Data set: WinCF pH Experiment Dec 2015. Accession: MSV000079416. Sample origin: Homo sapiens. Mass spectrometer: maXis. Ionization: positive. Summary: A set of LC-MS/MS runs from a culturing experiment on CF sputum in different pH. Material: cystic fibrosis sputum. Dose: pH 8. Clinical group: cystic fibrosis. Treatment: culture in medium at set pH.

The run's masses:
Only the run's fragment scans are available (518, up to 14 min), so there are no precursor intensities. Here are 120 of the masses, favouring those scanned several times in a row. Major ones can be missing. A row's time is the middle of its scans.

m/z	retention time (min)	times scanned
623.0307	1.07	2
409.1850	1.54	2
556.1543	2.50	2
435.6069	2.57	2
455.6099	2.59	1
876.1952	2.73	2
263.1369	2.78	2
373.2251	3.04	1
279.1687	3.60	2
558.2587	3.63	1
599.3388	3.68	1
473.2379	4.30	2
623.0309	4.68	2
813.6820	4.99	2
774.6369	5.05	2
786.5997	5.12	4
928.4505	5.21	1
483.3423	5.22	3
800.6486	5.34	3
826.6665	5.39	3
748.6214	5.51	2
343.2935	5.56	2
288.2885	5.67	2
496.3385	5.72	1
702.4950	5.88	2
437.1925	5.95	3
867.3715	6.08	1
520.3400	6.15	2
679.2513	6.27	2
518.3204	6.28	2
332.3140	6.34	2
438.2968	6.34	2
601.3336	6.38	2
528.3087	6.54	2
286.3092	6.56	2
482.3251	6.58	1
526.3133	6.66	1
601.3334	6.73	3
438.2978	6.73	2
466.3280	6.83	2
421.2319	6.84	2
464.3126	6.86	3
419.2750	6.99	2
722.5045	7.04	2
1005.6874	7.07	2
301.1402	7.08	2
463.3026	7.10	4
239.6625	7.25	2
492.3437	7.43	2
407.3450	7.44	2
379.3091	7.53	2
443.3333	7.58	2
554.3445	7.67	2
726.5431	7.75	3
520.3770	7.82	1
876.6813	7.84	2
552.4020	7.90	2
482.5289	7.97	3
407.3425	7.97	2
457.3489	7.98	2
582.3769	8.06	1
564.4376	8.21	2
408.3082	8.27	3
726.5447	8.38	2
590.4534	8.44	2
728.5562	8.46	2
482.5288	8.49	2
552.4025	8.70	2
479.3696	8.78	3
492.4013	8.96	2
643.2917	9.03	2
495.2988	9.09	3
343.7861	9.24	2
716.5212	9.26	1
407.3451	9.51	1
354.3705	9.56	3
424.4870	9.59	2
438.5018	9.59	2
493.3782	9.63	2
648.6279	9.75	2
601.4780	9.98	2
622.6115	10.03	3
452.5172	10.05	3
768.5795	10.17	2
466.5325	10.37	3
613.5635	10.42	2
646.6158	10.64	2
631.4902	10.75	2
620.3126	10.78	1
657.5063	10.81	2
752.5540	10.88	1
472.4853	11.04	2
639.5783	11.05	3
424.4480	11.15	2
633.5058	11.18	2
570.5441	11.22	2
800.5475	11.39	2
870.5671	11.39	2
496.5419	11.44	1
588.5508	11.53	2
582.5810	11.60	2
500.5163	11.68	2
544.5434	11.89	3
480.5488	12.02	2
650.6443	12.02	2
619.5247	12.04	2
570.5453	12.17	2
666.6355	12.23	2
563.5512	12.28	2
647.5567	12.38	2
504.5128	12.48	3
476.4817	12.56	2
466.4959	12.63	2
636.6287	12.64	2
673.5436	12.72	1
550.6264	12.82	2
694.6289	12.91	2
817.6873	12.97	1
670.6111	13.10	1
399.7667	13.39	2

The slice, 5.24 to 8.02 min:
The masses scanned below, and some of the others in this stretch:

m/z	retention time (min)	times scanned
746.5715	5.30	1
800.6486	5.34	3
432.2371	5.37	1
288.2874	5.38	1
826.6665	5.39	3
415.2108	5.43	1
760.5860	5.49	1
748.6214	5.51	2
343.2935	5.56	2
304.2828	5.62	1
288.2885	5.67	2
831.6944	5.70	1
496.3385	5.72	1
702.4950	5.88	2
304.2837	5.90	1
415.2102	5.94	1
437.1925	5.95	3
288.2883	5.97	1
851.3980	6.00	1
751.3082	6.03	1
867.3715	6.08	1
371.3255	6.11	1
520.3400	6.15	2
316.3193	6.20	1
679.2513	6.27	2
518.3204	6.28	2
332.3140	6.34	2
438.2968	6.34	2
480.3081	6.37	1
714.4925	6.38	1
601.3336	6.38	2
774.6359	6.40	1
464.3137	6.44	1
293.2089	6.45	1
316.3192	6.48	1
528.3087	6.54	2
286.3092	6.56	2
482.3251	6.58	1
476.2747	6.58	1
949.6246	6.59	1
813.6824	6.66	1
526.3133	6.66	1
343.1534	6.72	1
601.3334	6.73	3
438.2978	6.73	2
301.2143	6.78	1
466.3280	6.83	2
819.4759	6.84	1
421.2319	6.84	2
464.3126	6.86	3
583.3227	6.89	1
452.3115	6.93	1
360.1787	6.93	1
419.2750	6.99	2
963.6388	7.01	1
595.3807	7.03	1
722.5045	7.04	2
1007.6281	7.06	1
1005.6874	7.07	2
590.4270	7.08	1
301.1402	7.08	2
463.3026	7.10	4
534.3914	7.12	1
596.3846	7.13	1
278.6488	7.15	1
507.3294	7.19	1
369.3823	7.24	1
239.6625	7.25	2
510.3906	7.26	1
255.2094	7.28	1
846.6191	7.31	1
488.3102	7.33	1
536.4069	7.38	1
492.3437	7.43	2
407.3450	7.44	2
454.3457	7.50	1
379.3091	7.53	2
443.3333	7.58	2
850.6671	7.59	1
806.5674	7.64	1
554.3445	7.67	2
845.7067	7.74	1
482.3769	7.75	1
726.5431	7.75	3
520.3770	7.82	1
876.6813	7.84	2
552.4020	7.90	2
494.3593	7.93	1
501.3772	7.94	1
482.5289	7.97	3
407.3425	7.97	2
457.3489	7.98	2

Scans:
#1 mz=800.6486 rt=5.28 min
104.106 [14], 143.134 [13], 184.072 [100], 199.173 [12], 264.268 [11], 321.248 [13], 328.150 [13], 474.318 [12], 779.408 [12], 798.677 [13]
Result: Lipid: PC O-38:2 (C46H90NO7P, [M+H]+).
Assigned peaks: m/z 104.106 C5H14NO+ | m/z 264.268 C18H34N+ | m/z 328.150 C12H27NO7P+

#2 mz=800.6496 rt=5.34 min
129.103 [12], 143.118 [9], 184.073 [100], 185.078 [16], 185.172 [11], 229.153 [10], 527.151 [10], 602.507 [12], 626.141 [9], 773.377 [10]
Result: ether phosphatidylcholine; PC O-38:2; C46H90NO7P; [M+H]+.

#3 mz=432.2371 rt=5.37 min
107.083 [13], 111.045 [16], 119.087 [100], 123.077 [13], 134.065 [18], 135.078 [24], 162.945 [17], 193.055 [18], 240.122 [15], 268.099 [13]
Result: Ion formula C24H34NO6+; adduct and structure open. A better scan would help confirm this.

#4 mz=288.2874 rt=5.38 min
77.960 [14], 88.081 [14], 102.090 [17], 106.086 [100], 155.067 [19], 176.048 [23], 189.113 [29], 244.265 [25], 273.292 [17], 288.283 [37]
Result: Ion formula C17H38NO2+; adduct and structure open. Some main peaks are unassigned, so the spectrum may be mixed.

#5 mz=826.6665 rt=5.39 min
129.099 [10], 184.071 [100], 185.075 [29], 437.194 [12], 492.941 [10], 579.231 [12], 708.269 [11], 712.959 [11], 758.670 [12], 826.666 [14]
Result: Level 3: PC O-40:3 | C48H92NO7P | [M+H]+.

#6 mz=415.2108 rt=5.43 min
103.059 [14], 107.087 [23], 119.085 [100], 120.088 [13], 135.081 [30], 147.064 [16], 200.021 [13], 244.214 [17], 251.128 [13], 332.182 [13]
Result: Tentative composition C24H31O6+. Some main peaks are unassigned, so the spectrum may be mixed.

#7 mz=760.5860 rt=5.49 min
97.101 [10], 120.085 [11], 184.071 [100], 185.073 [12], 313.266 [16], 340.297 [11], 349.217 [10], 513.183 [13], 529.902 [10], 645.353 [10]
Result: Tentatively the lipid PC 34:1 (C42H82NO8P, [M+H]+). A better scan would help confirm this.
Assigned peaks: m/z 97.101 C7H13+ | m/z 340.297 C24H38N+ | m/z 349.217 C24H29O2+

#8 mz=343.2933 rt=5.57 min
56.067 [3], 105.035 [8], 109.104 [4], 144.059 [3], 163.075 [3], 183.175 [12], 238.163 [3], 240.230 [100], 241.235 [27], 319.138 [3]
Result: Ion formula C19H39N2O3+; adduct and structure open. A better scan would help confirm this.
Assigned peaks: m/z 183.175 C12H23O+ | m/z 240.230 C15H30NO+

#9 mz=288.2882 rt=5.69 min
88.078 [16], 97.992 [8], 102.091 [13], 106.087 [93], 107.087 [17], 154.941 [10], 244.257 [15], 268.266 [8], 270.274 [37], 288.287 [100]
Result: Ion formula C17H38NO2+; adduct and structure open.
Assigned peaks: m/z 102.091 C5H12NO+ | m/z 106.087 C4H12NO2+ | m/z 288.287 precursor

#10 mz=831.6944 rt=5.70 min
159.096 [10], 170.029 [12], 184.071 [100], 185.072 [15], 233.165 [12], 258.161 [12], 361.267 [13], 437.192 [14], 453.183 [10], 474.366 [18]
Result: Tentative composition C47H96N2O7P+. A better scan would help confirm this.

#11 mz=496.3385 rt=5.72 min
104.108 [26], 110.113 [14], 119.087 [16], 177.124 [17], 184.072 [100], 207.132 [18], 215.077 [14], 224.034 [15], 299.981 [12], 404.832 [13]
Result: Tentative composition C24H51NO7P+.

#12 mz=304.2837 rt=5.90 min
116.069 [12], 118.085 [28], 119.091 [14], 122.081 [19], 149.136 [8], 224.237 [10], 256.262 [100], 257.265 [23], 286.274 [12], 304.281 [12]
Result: Tentative composition C17H38NO3+.
Assigned peaks: m/z 116.069 C5H10NO2+ | m/z 118.085 C5H12NO2+ | m/z 122.081 C4H12NO3+ | m/z 224.237 C15H30N+ | m/z 256.262 C16H34NO+ (loss of CH4O2) | m/z 286.274 C17H36NO2+ (loss of H2O) | m/z 304.281 precursor

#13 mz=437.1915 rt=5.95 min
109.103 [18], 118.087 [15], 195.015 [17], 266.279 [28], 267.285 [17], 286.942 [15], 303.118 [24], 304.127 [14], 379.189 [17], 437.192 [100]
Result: Ion formula C24H30NaO6+; adduct and structure open. This ion alone may not settle the call. Some main peaks are unassigned, so the spectrum may be mixed.

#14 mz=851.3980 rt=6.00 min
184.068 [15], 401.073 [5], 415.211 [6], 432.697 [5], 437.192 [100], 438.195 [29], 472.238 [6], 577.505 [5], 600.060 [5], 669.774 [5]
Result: Tentative composition C48H60NaO12+. A better scan would help confirm this.
Assigned peaks: m/z 401.073 C16H17O12+ | m/z 415.211 C24H31O6+

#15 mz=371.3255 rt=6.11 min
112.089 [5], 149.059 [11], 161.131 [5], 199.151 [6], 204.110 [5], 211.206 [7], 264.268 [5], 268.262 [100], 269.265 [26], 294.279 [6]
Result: Ion formula C21H43N2O3+; adduct and structure open. A better scan would help confirm this.
Assigned peaks: m/z 149.059 C9H9O2+ | m/z 161.131 C12H17+ | m/z 211.206 C14H27O+ | m/z 264.268 C18H34N+ | m/z 268.262 C17H34NO+ | m/z 294.279 C19H36NO+ (loss of C2H7NO2)

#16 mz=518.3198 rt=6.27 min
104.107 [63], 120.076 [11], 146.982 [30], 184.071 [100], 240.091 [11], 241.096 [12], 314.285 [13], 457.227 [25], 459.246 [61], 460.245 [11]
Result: Ion formula C24H50NNaO7P+; adduct and structure open. Likely class: Glycerophospholipids.
Assigned peaks: m/z 104.107 C5H14NO+ | m/z 146.982 C2H5NaO4P+ | m/z 314.285 C22H36N+ | m/z 459.246 C21H41NaO7P+ (loss of C3H9N)

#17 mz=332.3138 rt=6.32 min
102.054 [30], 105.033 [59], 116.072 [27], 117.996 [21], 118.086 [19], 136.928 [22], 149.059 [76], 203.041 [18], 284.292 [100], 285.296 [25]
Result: Tentative composition C19H42NO3+. Some main peaks are unassigned, so the spectrum may be mixed.

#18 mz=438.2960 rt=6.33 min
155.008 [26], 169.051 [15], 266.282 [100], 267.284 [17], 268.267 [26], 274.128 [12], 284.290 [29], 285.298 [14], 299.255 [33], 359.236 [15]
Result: Tentative composition C21H45NO6P+.

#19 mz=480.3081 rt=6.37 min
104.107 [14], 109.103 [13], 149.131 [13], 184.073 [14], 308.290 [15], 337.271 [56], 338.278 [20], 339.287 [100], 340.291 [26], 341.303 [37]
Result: Ion formula C23H47NO7P+; adduct and structure open. Likely class: Glycerophospholipids. A better scan would help confirm this.
Assigned peaks: m/z 104.107 C5H14NO+ | m/z 337.271 C21H37O3+ | m/z 338.278 C17H41NO3P+ | m/z 339.287 C21H39O3+ | m/z 341.303 C21H41O3+

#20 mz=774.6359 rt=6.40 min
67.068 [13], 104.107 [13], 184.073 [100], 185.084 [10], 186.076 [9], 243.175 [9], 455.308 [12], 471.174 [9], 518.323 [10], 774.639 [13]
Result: Level 3: PC O-36:1 | C44H88NO7P | [M+H]+.
Assigned peaks: m/z 104.107 C5H14NO+ | m/z 243.175 C17H23O+ | m/z 455.308 C22H48O7P+

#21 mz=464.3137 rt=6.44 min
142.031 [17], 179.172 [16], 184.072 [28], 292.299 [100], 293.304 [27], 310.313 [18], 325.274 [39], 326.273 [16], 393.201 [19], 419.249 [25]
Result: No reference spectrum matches. No formula scored well.

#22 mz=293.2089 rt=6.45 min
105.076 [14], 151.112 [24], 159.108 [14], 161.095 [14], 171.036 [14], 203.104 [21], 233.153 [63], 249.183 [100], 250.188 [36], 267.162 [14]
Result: Tentative composition C18H29O3+. Some main peaks are unassigned, so the spectrum may be mixed.

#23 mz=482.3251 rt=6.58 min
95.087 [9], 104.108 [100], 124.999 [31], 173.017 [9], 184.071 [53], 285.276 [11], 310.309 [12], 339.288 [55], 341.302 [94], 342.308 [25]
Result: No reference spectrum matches. No formula scored well. Low-mass fragments fit 104.108 C5H14NO+.

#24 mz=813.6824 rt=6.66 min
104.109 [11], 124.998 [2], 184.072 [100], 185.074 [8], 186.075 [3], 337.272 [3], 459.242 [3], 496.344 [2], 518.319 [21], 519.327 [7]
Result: sphingomyelin; SM 42:2;O2; C47H93N2O6P; [M+H]+.

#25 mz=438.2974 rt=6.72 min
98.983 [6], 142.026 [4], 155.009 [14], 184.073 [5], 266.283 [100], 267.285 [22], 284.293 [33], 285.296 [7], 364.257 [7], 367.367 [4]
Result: Ion C21H45NO6P+, likely [M+H]+ of C21H44NO6P; structure open. Likely class: Glycerophospholipids.
Assigned peaks: m/z 98.983 H4O4P+ | m/z 155.009 C3H8O5P+ | m/z 266.283 C18H36N+ | m/z 284.293 C18H38NO+ | m/z 364.257 C18H39NO4P+ (loss of C3H6O2)

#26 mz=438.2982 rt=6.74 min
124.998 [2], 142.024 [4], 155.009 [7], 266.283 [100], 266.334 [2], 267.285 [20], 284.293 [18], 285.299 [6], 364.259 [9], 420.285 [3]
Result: Tentative: LPE O-16:1 (C21H44NO6P, [M+H]+). Belongs to ether lysophosphatidylethanolamine.
Assigned peaks: m/z 155.009 C3H8O5P+ | m/z 266.283 C18H36N+ | m/z 284.293 C18H38NO+ | m/z 364.259 C18H39NO4P+ (loss of C3H6O2) | m/z 420.285 C21H43NO5P+ (loss of H2O)

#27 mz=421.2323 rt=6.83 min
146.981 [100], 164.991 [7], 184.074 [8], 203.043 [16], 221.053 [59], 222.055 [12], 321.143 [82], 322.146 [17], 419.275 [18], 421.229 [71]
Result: Level 3: C18H39O7P | [M+Na]+ | Tri(butoxyethyl)phosphate or isomer | CCCCOCCOP(=O)(OCCOCCCC)OCCOCCCC. Class: Organic phosphoric acids and derivatives.
Assigned peaks: m/z 146.981 C2H5NaO4P+ | m/z 203.043 C6H13NaO4P+ | m/z 221.053 C6H15NaO5P+ | m/z 321.143 C12H27NaO6P+ | m/z 421.229 precursor

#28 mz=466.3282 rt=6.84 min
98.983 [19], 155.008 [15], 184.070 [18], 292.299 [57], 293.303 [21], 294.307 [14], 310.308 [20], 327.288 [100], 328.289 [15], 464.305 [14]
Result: Ion C23H49NO6P+, likely [M+H]+ of C23H48NO6P; structure open. Likely class: Glycerophospholipids.
Assigned peaks: m/z 98.983 H4O4P+ | m/z 292.299 C20H38N+ | m/z 310.308 C20H40NO+ | m/z 327.288 C20H39O3+

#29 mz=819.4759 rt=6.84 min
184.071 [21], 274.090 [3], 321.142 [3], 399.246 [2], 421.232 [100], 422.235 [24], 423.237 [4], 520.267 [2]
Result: Comes out with scan 27, and together they fit one molecule, C18H39O7P, as [M+Na]+ there and [2M+Na]+ here. So this ion is probably C36H78NaO14P2+.

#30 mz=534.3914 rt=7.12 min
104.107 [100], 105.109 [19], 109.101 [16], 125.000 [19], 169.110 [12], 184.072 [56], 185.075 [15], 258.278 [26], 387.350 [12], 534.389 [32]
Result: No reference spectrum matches. No formula scored well. Low-mass fragments fit 109.101 C8H13+, 104.107 C5H14NO+.

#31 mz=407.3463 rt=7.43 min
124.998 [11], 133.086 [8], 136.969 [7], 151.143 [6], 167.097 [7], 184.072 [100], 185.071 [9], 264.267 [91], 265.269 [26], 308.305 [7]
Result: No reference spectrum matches. No formula scored well. Low-mass fragments fit 133.086 C6H13O3+.

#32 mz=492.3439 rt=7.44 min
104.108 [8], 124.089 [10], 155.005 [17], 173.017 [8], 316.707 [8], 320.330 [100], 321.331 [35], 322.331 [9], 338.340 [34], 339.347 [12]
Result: Tentative composition C25H51NO6P+. Likely class: Glycerophospholipids.
Assigned peaks: m/z 320.330 C22H42N+ | m/z 338.340 C22H44NO+

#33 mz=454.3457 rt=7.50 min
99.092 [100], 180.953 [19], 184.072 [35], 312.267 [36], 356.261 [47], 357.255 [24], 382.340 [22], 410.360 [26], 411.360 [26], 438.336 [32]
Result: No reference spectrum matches. No formula scored well. Low-mass fragments fit 99.092 C5H11N2+.

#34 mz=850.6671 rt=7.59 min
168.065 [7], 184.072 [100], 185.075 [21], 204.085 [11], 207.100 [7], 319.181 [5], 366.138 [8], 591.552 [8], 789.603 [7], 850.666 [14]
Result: Lipid: PC O-42:5 (C50H92NO7P, [M+H]+).
Assigned peaks: m/z 168.065 C8H10NO3+ | m/z 207.100 C12H15O3+ | m/z 850.666 precursor

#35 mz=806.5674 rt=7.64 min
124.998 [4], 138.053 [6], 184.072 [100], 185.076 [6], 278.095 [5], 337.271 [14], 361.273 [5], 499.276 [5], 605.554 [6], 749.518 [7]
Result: Ion C46H81NO8P+, likely [M+H]+ of C46H80NO8P; structure open. Likely class: Glycerophospholipids.
Assigned peaks: m/z 124.998 C2H6O4P+ | m/z 337.271 C21H37O3+ | m/z 361.273 C23H37O3+ | m/z 499.276 C26H44O7P+

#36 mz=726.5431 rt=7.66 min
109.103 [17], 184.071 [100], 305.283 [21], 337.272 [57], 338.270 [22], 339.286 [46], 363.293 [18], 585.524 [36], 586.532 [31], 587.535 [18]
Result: Tentative composition C41H77NO7P+. A better scan would help confirm this.
Assigned peaks: m/z 305.283 C21H37O+ | m/z 337.272 C21H37O3+ | m/z 338.270 C20H36NO3+ | m/z 363.293 C26H37N+• | m/z 585.524 C39H69O3+ | m/z 586.532 C35H73NO3P+ | m/z 587.535 C39H71O3+

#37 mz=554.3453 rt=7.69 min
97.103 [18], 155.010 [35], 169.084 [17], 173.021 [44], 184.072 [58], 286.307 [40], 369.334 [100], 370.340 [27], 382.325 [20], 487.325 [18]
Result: Tentative composition C26H53NO9P+. A better scan would help confirm this.

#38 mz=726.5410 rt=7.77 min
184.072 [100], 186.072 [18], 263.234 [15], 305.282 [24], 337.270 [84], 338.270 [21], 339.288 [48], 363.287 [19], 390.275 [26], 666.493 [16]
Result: Tentative composition C41H77NO7P+. Likely class: Glycerophospholipids.
Assigned peaks: m/z 305.282 C21H37O+ | m/z 338.270 C20H36NO3+ | m/z 339.288 C21H39O3+ | m/z 363.287 C23H39O3+ | m/z 666.493 C39H71O6P+•

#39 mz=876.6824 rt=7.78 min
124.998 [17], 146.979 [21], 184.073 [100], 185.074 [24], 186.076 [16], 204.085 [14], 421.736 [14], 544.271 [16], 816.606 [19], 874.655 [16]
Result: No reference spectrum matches. No formula scored well.

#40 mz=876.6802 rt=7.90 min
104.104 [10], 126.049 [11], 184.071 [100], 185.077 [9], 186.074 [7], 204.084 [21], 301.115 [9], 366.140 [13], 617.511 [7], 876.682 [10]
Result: Lipid: PC O-44:6 (C52H94NO7P, [M+H]+).

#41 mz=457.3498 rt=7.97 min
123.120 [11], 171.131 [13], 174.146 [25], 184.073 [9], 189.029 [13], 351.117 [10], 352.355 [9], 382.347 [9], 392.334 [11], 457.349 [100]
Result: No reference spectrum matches. No formula scored well.

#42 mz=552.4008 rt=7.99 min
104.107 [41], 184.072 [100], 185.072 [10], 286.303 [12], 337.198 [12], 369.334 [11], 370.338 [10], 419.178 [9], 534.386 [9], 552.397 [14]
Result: Fragments are those of a lysophosphatidylcholine. Mass fits LPC 20:0, C28H58NO7P, as [M+H]+.
Assigned peaks: m/z 104.107 C5H14NO+ | m/z 369.334 C23H45O3+ | m/z 534.386 C28H57NO6P+ (loss of H2O) | m/z 552.397 precursor

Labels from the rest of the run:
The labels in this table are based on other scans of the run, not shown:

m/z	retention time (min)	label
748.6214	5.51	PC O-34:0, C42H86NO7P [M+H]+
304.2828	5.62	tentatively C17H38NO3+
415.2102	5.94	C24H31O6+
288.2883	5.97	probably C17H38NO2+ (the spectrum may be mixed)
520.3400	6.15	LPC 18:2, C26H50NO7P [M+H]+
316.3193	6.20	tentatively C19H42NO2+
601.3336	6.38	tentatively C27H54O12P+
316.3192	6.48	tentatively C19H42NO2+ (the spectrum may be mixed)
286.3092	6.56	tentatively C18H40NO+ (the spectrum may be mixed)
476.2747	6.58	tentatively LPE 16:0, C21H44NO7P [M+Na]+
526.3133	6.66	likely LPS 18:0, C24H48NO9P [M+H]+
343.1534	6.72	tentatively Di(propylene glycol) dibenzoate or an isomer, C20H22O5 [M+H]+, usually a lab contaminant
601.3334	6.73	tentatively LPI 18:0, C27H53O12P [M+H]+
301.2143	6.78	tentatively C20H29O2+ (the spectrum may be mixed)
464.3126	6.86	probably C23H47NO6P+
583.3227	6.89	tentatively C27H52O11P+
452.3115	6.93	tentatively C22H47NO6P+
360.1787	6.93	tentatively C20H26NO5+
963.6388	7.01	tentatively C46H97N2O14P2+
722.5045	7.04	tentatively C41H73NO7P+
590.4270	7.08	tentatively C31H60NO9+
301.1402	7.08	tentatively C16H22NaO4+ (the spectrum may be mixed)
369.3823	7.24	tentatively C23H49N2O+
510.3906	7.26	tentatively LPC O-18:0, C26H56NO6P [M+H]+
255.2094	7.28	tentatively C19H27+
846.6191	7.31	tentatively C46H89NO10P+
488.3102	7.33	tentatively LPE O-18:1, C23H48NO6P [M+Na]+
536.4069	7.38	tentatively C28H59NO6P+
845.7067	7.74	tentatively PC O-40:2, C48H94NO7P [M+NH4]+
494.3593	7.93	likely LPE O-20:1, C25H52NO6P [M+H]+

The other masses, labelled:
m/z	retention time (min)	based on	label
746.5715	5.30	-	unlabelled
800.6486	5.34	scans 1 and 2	PC O-38:2, C46H90NO7P [M+H]+
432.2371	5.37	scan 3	probably C24H34NO6+
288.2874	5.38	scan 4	probably C17H38NO2+ (the spectrum may be mixed)
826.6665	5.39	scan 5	PC O-40:3, C48H92NO7P [M+H]+
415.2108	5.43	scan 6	tentatively C24H31O6+ (the spectrum may be mixed)
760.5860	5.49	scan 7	tentatively PC 34:1, C42H82NO8P [M+H]+
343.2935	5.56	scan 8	probably C19H39N2O3+
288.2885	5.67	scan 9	C17H38NO2+
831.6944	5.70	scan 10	tentatively C47H96N2O7P+
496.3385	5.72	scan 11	tentatively C24H51NO7P+
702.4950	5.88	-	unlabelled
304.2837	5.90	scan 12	tentatively C17H38NO3+
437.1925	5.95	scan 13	probably C24H30NaO6+ (the spectrum may be mixed)
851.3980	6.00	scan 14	tentatively C48H60NaO12+
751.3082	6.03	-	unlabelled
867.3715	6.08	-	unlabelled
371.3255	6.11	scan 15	probably C21H43N2O3+
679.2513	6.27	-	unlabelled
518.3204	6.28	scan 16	C24H50NNaO7P+
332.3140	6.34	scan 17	tentatively C19H42NO3+ (the spectrum may be mixed)
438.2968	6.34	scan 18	tentatively C21H45NO6P+
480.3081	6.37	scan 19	probably C23H47NO7P+
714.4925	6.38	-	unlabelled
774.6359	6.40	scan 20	PC O-36:1, C44H88NO7P [M+H]+
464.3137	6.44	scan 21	unlabelled
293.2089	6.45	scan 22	tentatively C18H29O3+ (the spectrum may be mixed)
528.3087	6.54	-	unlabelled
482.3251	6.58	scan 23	unlabelled
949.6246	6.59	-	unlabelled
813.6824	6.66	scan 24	SM 42:2;O2, C47H93N2O6P [M+H]+
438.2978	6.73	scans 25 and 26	tentatively LPE O-16:1 or an isomer, C21H44NO6P [M+H]+
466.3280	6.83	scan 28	probably C23H48NO6P [M+H]+
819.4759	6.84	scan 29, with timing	probably [2M+Na]+ of the molecule that gives 421.2319 (tentatively Tri(butoxyethyl)phosphate or an isomer), usually a lab contaminant
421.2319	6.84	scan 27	tentatively Tri(butoxyethyl)phosphate or an isomer, C18H39O7P [M+Na]+, usually a lab contaminant
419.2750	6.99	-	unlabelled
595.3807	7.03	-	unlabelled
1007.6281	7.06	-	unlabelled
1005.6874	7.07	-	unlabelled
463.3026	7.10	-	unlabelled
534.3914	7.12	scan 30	unlabelled
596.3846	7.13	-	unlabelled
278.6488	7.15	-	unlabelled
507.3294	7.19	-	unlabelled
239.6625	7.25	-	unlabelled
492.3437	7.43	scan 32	tentatively C25H51NO6P+
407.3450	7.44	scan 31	unlabelled
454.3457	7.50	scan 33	unlabelled
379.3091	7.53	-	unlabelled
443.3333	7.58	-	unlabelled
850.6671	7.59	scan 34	PC O-42:5, C50H92NO7P [M+H]+
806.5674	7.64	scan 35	probably C46H80NO8P [M+H]+
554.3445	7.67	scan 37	tentatively C26H53NO9P+
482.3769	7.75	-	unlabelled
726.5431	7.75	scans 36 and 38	tentatively C41H77NO7P+
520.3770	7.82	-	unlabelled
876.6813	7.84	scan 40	PC O-44:6, C52H94NO7P [M+H]+
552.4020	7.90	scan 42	LPC 20:0, C28H58NO7P [M+H]+
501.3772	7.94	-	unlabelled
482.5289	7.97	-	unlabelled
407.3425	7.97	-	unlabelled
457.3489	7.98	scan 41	unlabelled

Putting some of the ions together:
- At 6.84 min, 2 masses probably come from one molecule, tentatively Tri(butoxyethyl)phosphate or an isomer (C18H39O7P), usually a lab contaminant: 421.2319 [M+Na]+ and 819.4759 [2M+Na]+.